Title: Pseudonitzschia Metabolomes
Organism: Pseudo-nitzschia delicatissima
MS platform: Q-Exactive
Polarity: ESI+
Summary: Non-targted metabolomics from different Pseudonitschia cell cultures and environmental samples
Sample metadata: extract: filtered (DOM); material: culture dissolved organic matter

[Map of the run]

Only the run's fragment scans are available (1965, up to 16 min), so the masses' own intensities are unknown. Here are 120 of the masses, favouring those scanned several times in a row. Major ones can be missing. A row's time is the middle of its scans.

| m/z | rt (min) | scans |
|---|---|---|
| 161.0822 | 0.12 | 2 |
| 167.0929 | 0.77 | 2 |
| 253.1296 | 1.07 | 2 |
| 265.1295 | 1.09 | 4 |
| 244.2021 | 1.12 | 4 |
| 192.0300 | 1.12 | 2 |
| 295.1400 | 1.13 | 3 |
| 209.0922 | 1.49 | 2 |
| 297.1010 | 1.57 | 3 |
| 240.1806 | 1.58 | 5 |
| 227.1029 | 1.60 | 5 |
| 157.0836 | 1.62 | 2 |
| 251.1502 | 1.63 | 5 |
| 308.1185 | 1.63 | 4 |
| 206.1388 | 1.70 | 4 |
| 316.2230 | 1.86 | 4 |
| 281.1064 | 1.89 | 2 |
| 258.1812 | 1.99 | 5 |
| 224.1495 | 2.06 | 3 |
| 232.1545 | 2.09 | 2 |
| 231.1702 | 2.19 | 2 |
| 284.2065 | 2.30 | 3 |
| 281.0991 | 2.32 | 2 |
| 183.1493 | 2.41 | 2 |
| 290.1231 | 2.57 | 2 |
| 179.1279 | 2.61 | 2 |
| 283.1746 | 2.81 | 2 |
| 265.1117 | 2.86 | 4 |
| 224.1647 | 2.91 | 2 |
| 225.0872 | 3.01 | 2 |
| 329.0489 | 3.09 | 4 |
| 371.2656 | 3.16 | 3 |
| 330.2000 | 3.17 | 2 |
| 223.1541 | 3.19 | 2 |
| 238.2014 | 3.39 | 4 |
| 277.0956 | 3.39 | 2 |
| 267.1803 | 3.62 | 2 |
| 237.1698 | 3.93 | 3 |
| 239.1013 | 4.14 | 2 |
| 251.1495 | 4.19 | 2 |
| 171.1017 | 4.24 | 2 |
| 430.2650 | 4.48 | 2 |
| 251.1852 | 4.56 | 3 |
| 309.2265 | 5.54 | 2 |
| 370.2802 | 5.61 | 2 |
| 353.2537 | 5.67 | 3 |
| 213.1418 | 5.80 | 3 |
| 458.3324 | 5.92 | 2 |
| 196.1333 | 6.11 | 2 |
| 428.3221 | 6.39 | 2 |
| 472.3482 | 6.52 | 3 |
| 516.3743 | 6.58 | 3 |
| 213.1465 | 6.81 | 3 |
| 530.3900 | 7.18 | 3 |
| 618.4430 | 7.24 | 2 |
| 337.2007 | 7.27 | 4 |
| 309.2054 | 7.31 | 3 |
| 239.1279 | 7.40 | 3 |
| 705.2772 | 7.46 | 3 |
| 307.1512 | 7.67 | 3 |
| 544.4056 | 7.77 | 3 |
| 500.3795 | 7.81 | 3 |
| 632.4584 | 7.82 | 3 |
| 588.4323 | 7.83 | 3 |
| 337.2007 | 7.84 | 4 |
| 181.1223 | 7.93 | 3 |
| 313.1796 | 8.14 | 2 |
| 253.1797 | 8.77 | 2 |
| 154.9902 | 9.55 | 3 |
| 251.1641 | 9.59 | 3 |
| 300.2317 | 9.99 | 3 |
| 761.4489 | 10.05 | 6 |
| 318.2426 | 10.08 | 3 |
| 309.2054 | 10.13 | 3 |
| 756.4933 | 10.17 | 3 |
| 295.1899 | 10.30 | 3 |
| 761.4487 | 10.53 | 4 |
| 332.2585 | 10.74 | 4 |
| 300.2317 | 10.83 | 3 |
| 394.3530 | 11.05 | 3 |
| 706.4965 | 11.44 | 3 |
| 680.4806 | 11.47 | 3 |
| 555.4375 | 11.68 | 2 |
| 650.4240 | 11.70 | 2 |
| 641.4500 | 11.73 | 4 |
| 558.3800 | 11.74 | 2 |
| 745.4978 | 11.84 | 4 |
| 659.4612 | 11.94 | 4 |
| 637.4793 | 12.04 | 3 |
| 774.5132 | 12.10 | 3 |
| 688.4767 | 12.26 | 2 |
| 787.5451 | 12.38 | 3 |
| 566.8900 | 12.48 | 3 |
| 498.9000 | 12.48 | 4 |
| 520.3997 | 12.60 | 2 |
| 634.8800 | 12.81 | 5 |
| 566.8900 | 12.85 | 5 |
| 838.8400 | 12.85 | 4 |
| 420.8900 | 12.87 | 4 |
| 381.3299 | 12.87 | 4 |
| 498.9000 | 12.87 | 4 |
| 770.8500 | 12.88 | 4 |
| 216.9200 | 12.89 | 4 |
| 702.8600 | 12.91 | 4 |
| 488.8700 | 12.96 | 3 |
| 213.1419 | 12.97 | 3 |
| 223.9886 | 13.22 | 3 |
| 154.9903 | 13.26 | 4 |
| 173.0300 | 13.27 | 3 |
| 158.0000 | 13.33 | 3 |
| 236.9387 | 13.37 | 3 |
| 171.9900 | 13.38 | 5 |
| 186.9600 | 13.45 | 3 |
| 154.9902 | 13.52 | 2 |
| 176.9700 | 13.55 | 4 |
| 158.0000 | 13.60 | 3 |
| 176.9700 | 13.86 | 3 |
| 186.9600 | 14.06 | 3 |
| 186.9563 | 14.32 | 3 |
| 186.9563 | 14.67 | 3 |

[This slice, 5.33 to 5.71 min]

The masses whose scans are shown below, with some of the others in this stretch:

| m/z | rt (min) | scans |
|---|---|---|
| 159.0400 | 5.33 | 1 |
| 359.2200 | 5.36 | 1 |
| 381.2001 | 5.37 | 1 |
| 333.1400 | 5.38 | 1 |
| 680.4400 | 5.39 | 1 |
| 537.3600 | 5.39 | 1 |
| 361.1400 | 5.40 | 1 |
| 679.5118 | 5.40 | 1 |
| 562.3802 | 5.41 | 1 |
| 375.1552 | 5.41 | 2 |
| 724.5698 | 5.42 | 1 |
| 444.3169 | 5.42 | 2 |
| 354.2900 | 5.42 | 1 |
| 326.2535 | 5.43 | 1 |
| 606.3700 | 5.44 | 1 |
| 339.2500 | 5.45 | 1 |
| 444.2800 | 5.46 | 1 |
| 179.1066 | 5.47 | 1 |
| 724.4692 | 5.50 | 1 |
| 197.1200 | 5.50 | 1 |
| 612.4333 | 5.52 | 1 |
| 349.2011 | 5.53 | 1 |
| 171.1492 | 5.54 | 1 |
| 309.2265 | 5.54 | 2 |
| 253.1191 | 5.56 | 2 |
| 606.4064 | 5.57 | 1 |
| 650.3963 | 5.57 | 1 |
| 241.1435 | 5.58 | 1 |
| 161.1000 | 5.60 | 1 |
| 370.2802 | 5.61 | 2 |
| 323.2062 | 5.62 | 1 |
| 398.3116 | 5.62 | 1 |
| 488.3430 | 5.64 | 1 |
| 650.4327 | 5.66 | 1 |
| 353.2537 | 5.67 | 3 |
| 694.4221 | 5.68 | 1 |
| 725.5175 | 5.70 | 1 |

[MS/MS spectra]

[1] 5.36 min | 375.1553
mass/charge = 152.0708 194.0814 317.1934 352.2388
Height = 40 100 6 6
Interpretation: Ion C19H23N2O6+, likely [M+H]+ of C19H22N2O6; structure open. Confidence 0.81.
Structure candidates for C19H22N2O6 [M+H]+, most likely first: Cc1c(C=O)[nH]c(Cc2[nH]c(C=O)c(C)c2CCC(=O)O)c1CCC(=O)O (46%) | Cc1c(Cc2[nH]c(C=O)c(CCC(=O)O)c2C)[nH]c(C=O)c1CCC(=O)O (in silico) (3%) | other (51%)
Peaks: 152.0708 = C8H10NO2+ | 194.0814 = C10H12NO3+

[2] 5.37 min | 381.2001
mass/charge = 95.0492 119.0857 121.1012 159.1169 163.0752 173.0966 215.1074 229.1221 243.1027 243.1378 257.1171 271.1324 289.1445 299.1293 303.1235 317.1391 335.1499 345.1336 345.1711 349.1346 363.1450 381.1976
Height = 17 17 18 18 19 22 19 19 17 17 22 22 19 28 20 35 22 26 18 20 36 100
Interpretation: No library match. No formula scored well. Small ions: 159.1169 C12H15+, 121.1012 C9H13+, 119.0857 C9H11+, 95.0492 C6H7O+.

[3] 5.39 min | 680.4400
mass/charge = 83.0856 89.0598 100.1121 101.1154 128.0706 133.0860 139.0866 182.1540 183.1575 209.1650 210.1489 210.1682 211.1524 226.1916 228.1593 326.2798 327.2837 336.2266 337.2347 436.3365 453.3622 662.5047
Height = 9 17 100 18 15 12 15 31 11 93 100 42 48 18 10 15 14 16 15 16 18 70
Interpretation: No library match. No formula scored well. Small ions: 139.0866 C7H11N2O+, 133.0860 C6H13O3+, 128.0706 C6H10NO2+, 100.1121 C6H14N+, 89.0598 C4H9O2+, 83.0856 C6H11+.

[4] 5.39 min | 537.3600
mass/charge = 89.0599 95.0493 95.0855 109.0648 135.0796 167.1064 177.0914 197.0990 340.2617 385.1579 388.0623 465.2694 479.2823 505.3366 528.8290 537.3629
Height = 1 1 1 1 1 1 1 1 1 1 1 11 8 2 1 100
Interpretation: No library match. No formula scored well. Small ions: 109.0648 C7H9O+, 95.0855 C7H11+, 95.0493 C6H7O+, 89.0599 C4H9O2+.

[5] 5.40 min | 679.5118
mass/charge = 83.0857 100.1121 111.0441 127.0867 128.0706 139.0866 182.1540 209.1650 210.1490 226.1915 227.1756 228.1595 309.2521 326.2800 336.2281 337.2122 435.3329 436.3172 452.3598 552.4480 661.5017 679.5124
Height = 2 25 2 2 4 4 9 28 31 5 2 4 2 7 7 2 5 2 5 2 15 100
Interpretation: [M+H]+ of C36H66N6O6; a weak lead is O=C1CCCCC(=O)NCCCCCCNC(=O)CCCCC(=O)NCCCCCCNC(=O)CCCCC(=O)NCCCCCCN1 or something close to it. Confidence 0.51. Likely class: Lactams.
Structure candidates for C36H66N6O6 [M+H]+, most likely first: O=C1CCCCC(=O)NCCCCCCNC(=O)CCCCC(=O)NCCCCCCNC(=O)CCCCC(=O)NCCCCCCN1 (35%) | other (65%)
Peaks: 83.0857 = C6H11+ | 100.1121 = C6H14N+ | 111.0441 = C6H7O2+ | 127.0867 = C6H11N2O+ | 128.0706 = C6H10NO2+ | 139.0866 = C7H11N2O+ | 182.1540 = C11H20NO+ | 209.1650 = C12H21N2O+ | 210.1490 = C12H20NO2+ | 226.1915 = C12H24N3O+ | 227.1756 = C12H23N2O2+ | 228.1595 = C12H22NO3+ | 326.2800 = C18H36N3O2+ | 336.2281 = C18H30N3O3+ | 337.2122 = C18H29N2O4+ | 435.3329 = C24H43N4O3+ | 436.3172 = C24H42N3O4+ | 452.3598 = C24H46N5O3+ | 552.4480 = C30H58N5O4+ | 661.5017 = C36H65N6O5+ | 679.5124 = C36H67N6O6+ precursor

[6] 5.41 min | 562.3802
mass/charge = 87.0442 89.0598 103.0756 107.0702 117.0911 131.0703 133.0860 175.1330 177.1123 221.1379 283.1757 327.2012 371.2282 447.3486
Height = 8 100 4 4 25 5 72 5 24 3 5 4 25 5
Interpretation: Ion C25H56NO12+, likely [M+NH4]+ of C25H52O12; structure open. Confidence 0.95. Likely class: Organooxygen compounds.
Structure candidates for C25H52O12 [M+NH4]+, most likely first: CC(C)OCCOCCOCCOCCOCCOCCOCCOCCOCCOCCOCCO (6%) | CCOCCOCCOCCOCCOCCOCCOCCOCCOCCOCCOCCOC (5%) | CC(COCCOCCOCCOCCOCCO)OCC(C)OCC(C)OCCOCCOCCO (in silico) (4%) | other (85%)
Peaks: 87.0442 = C4H7O2+ | 89.0598 = C4H9O2+ | 103.0756 = C5H11O2+ | 117.0911 = C6H13O2+ | 131.0703 = C6H11O3+ | 133.0860 = C6H13O3+ | 175.1330 = C9H19O3+ | 177.1123 = C8H17O4+ | 283.1757 = C12H27O7+ | 371.2282 = C16H35O9+

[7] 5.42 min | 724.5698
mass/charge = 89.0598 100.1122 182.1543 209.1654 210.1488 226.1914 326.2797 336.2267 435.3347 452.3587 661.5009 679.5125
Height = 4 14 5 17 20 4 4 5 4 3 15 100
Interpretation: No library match. No formula scored well. Mass differences fit C2H7N to 679.5125. Small ions: 100.1122 C6H14N+.

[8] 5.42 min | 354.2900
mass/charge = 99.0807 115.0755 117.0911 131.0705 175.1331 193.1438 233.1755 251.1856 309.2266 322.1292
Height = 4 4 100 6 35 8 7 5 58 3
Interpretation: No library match. No formula scored well. Small ions: 131.0705 C6H11O3+, 117.0911 C6H13O2+.

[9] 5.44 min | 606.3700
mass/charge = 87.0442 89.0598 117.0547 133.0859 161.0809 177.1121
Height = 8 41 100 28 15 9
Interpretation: Tentative composition C26H56NO14+. Confidence 0.51.
Peaks: 87.0442 = C4H7O2+ | 89.0598 = C4H9O2+ | 117.0547 = C5H9O3+ | 133.0859 = C6H13O3+ | 161.0809 = C7H13O4+ | 177.1121 = C8H17O4+

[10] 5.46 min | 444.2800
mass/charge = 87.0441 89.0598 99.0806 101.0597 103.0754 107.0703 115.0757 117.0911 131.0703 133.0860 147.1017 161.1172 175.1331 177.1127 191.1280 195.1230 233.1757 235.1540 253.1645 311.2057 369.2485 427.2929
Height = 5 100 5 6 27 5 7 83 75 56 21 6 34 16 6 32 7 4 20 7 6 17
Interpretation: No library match. Candidate ion formulas, none certain: C19H42NO10+ 0.80. The first would be C19H38O10 as [M+NH4]+. Assuming C19H42NO10+: assigned product ions: 369.2485 C17H37O8+, 311.2057 C14H31O7+, 253.1645 C11H25O6+, 235.1540 C11H23O5+, 233.1757 C12H25O4+, 195.1230 C8H19O5+, 191.1280 C9H19O4+, 177.1127 C8H17O4+, 175.1331 C9H19O3+, 161.1172 C8H17O3+, 147.1017 C7H15O3+, 133.0860 C6H13O3+, 131.0703 C6H11O3+, 117.0911 C6H13O2+, 115.0757 C6H11O2+, 107.0703 C4H11O3+, 103.0754 C5H11O2+, 101.0597 C5H9O2+, 99.0806 C6H11O+, 89.0598 C4H9O2+, 87.0441 C4H7O2+.

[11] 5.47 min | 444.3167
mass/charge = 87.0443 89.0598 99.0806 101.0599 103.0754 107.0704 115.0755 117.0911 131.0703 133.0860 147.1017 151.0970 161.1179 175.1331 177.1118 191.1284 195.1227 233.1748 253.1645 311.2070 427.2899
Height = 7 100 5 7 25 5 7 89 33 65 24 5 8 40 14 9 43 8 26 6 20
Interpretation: Ion C20H46NO9+, likely [M+NH4]+ of C20H42O9; structure open. Confidence 0.88. Likely class: Organooxygen compounds.
Peaks: 87.0443 = C4H7O2+ | 89.0598 = C4H9O2+ | 99.0806 = C6H11O+ | 101.0599 = C5H9O2+ | 103.0754 = C5H11O2+ | 107.0704 = C4H11O3+ | 115.0755 = C6H11O2+ | 117.0911 = C6H13O2+ | 131.0703 = C6H11O3+ | 133.0860 = C6H13O3+ | 147.1017 = C7H15O3+ | 151.0970 = C6H15O4+ | 161.1179 = C8H17O3+ | 175.1331 = C9H19O3+ | 177.1118 = C8H17O4+ | 191.1284 = C9H19O4+ | 195.1227 = C8H19O5+ | 233.1748 = C12H25O4+ | 253.1645 = C11H25O6+ | 311.2070 = C14H31O7+ | 427.2899 = C20H43O9+

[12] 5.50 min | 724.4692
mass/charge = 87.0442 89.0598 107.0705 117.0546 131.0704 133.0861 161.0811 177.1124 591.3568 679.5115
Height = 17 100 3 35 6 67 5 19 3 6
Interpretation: Tentative composition C32H70NO16+. Confidence 0.59.
Structure candidates for C32H66O16 [M+NH4]+, most likely first: OCCOCCOCCOCCOCCOCCOCCOCCCCOCCOCCOCCOCCOCCOCCOCCO (in silico) (11%) | CCOCCOCCOCCOCCOCCOCCOCCOCCOCCOCCOCCOCCOCCOCCOCCO (4%) | other (85%)
Peaks: 87.0442 = C4H7O2+ | 89.0598 = C4H9O2+ | 117.0546 = C5H9O3+ | 131.0704 = C6H11O3+ | 133.0861 = C6H13O3+ | 161.0811 = C7H13O4+ | 177.1124 = C8H17O4+

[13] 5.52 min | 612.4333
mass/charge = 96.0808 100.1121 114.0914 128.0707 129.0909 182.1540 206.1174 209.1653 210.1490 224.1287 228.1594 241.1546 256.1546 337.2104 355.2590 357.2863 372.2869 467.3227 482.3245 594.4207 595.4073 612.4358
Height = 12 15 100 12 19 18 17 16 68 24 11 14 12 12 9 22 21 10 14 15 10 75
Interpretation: Ion C31H58N5O7+, likely [M+H]+ of C31H57N5O7; structure open. Confidence 0.95. Likely class: Fatty Acyls.
Peaks: 96.0808 = C6H10N+ | 100.1121 = C6H14N+ | 114.0914 = C6H12NO+ | 128.0707 = C6H10NO2+ | 129.0909 = C7H13O2+ | 182.1540 = C11H20NO+ | 206.1174 = C12H16NO2+ | 209.1653 = C12H21N2O+ | 210.1490 = C12H20NO2+ | 224.1287 = C12H18NO3+ | 228.1594 = C12H22NO3+ | 241.1546 = C12H21N2O3+ | 256.1546 = C13H22NO4+ | 355.2590 = C19H35N2O4+ | 357.2863 = C18H37N4O3+ | 372.2869 = C19H38N3O4+ | 467.3227 = C24H43N4O5+ | 595.4073 = C31H55N4O7+ | 612.4358 = C31H58N5O7+ precursor

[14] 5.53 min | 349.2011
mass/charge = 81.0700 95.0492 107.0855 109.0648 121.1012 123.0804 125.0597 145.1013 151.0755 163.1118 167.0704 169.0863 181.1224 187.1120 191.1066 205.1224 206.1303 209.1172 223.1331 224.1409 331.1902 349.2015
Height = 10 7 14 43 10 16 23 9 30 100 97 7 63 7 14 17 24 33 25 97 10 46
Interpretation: Ion formula C20H29O5+; adduct and structure open. Confidence 1.00.
Peaks: 81.0700 = C6H9+ | 95.0492 = C6H7O+ | 107.0855 = C8H11+ | 109.0648 = C7H9O+ | 121.1012 = C9H13+ | 123.0804 = C8H11O+ | 125.0597 = C7H9O2+ | 145.1013 = C11H13+ | 151.0755 = C9H11O2+ | 163.1118 = C11H15O+ | 167.0704 = C9H11O3+ | 169.0863 = C9H13O3+ | 181.1224 = C11H17O2+ | 187.1120 = C13H15O+ | 191.1066 = C12H15O2+ | 205.1224 = C13H17O2+ | 206.1303 = C13H18O2+• | 209.1172 = C12H17O3+ | 223.1331 = C13H19O3+ | 224.1409 = C13H20O3+• | 331.1902 = C20H27O4+ | 349.2015 = C20H29O5+ precursor

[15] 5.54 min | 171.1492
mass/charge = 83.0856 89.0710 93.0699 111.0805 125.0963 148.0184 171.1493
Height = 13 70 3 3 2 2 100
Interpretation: Ion C9H19N2O+, likely [M+H]+ of C9H18N2O; structure open. Confidence 0.92.
Structure candidates for C9H18N2O [M+H]+, most likely first: 2-amino-N-cyclohexylpropanamide, CC(N)C(=O)NC1CCCCC1 (8%) | 2-(methylamino)-N-(1-methylcyclopentyl)acetamide, CNCC(=O)NC1(C)CCCC1 (4%) | 1-Cyclohexyl-3-ethylurea, CCNC(=O)NC1CCCCC1 (4%) | other (84%)
Peaks: 83.0856 = C6H11+ | 89.0710 = C3H9N2O+ | 93.0699 = C7H9+ | 111.0805 = C7H11O+ | 171.1493 = C9H19N2O+ precursor

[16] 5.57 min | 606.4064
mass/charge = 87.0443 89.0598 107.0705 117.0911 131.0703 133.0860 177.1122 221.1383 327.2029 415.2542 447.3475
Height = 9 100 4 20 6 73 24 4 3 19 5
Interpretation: Ion C27H60NO13+, likely [M+NH4]+ of C27H56O13; structure open. Confidence 0.97. Likely class: Organooxygen compounds.
Peaks: 87.0443 = C4H7O2+ | 89.0598 = C4H9O2+ | 117.0911 = C6H13O2+ | 131.0703 = C6H11O3+ | 133.0860 = C6H13O3+ | 177.1122 = C8H17O4+ | 221.1383 = C10H21O5+ | 415.2542 = C18H39O10+

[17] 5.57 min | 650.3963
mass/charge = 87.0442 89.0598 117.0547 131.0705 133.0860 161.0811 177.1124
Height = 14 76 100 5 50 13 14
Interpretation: Ion C28H60NO15+, likely [M+NH4]+ of C28H56O15; structure open. Confidence 0.97. Likely class: Carboxylic acids and derivatives.
Peaks: 87.0442 = C4H7O2+ | 89.0598 = C4H9O2+ | 117.0547 = C5H9O3+ | 131.0705 = C6H11O3+ | 133.0860 = C6H13O3+ | 161.0811 = C7H13O4+ | 177.1124 = C8H17O4+

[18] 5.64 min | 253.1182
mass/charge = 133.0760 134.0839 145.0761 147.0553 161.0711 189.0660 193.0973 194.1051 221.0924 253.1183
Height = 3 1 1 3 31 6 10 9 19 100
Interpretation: Ion C12H17N2O4+, likely [M+H]+ of C12H16N2O4; structure open. Confidence 0.99.
Structure candidates for C12H16N2O4 [M+H]+, most likely first: methyl 3-[5-(3-methoxy-3-oxopropyl)pyrazin-2-yl]propanoate, COC(=O)CCc1cnc(CCC(=O)OC)cn1 (11%) | other (89%)
Peaks: 133.0760 = C8H9N2+ | 147.0553 = C8H7N2O+ | 161.0711 = C9H9N2O+ | 189.0660 = C10H9N2O2+ | 193.0973 = C10H13N2O2+ | 194.1051 = C10H14N2O2+• | 221.0924 = C11H13N2O3+ | 253.1183 = C12H17N2O4+ precursor

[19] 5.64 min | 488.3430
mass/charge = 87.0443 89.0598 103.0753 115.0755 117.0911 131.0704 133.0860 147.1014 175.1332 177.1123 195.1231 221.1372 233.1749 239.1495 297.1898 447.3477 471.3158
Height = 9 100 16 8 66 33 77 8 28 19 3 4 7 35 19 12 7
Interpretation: Ion C22H50NO10+, likely [M+NH4]+ of C22H46O10; structure open. Confidence 0.99. Likely class: Organooxygen compounds.
Structure candidates for C22H46O10 [M+NH4]+, most likely first: CC(CO)OCC(C)OCC(C)OCC(C)OCCOCCOCCOCCOCCO (in silico) (16%) | CC(O)COC(C)COC(C)COC(C)COCCOCCOCCOCCOCCO (in silico) (3%) | other (81%)
Peaks: 87.0443 = C4H7O2+ | 89.0598 = C4H9O2+ | 103.0753 = C5H11O2+ | 115.0755 = C6H11O2+ | 117.0911 = C6H13O2+ | 131.0704 = C6H11O3+ | 133.0860 = C6H13O3+ | 147.1014 = C7H15O3+ | 175.1332 = C9H19O3+ | 177.1123 = C8H17O4+ | 233.1749 = C12H25O4+ | 239.1495 = C10H23O6+ | 471.3158 = C22H47O10+

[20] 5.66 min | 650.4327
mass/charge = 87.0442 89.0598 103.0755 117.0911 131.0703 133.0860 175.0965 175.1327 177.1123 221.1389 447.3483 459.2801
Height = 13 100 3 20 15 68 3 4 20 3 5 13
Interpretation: Ion C29H64NO14+, likely [M+NH4]+ of C29H60O14; structure open. Confidence 0.90. Likely class: Organooxygen compounds.
Peaks: 87.0442 = C4H7O2+ | 89.0598 = C4H9O2+ | 117.0911 = C6H13O2+ | 131.0703 = C6H11O3+ | 133.0860 = C6H13O3+ | 175.1327 = C9H19O3+ | 177.1123 = C8H17O4+ | 459.2801 = C20H43O11+

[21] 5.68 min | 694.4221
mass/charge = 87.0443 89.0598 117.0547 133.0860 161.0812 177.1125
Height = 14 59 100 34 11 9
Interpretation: Ion C30H64NO16+, likely [M+NH4]+ of C30H60O16; structure open. Confidence 0.94.
Structure candidates, most likely first: COCCOCCOCCOCCOCCOCCOCCOCCOCCOCCOCCOCCOCCOCC(=O)OC as [M+NH4]+ (16%) | COC(=O)CCOCCOCCOCCOCCOCCOCCOCCOCCOCCOCCOCCOCCOCCO as [M+NH4]+ (in silico) (9%) | NOCCOCCOCCOCCOCCOCCOCCOCCOCCOCCOCCOCCOCCOCCOCCO as [M+H]+ (3%) | other (72%)
Peaks: 87.0443 = C4H7O2+ | 89.0598 = C4H9O2+ | 117.0547 = C5H9O3+ | 133.0860 = C6H13O3+ | 161.0812 = C7H13O4+ | 177.1125 = C8H17O4+

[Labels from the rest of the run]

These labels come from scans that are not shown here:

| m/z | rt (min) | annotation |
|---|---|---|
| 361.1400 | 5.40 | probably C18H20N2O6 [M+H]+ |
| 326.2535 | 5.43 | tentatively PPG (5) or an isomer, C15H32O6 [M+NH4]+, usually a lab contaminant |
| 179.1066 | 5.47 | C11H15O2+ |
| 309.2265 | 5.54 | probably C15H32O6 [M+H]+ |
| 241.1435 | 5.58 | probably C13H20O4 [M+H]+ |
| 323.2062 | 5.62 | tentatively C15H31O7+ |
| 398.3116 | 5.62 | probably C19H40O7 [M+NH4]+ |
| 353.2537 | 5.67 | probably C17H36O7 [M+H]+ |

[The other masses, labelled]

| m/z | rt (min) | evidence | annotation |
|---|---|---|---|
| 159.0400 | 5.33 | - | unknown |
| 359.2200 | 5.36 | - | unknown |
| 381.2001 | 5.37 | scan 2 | unknown |
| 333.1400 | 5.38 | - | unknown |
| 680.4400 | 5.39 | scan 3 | unknown |
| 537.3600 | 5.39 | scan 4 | unknown |
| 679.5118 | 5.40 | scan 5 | tentatively O=C1CCCCC(=O)NCCCCCCNC(=O)CCCCC(=O)NCCCCCCNC(=O)CCCCC(=O)NCCCCCCN1 or an isomer, C36H66N6O6 [M+H]+, usually a lab contaminant |
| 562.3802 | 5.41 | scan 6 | probably C25H52O12 [M+NH4]+, in a PEG-type series, so probably a contaminant |
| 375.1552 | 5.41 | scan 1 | probably C19H22N2O6 [M+H]+ |
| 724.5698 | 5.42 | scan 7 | unknown |
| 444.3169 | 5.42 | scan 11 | probably C20H42O9 [M+NH4]+, in a PEG-type series, so probably a contaminant |
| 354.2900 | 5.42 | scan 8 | unknown |
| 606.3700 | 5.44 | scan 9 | tentatively C26H56NO14+ |
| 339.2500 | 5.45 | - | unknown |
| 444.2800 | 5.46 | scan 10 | unknown |
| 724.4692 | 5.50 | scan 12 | tentatively C32H70NO16+ |
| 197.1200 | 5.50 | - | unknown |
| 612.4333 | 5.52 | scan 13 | probably C31H57N5O7 [M+H]+ |
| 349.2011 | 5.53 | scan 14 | C20H29O5+ |
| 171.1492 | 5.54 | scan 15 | probably C9H18N2O [M+H]+ |
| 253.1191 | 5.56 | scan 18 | probably C12H16N2O4 [M+H]+ |
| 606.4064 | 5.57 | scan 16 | probably C27H56O13 [M+NH4]+, in a PEG-type series, so probably a contaminant |
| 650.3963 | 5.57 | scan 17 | probably C28H56O15 [M+NH4]+ |
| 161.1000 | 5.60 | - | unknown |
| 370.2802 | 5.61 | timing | probably [M+NH4]+ of the molecule that gives 353.2537 (C17H36O7) |
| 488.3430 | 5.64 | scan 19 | probably C22H46O10 [M+NH4]+, in a PEG-type series, so probably a contaminant |
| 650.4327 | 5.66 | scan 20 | probably C29H60O14 [M+NH4]+, in a PEG-type series, so probably a contaminant |
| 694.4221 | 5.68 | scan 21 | probably C30H60O16 [M+NH4]+ |
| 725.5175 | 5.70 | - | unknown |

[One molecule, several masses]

- At 5.67 min, 2 masses probably come from one molecule, C17H36O7: 353.2537 [M+H]+ and 370.2802 [M+NH4]+.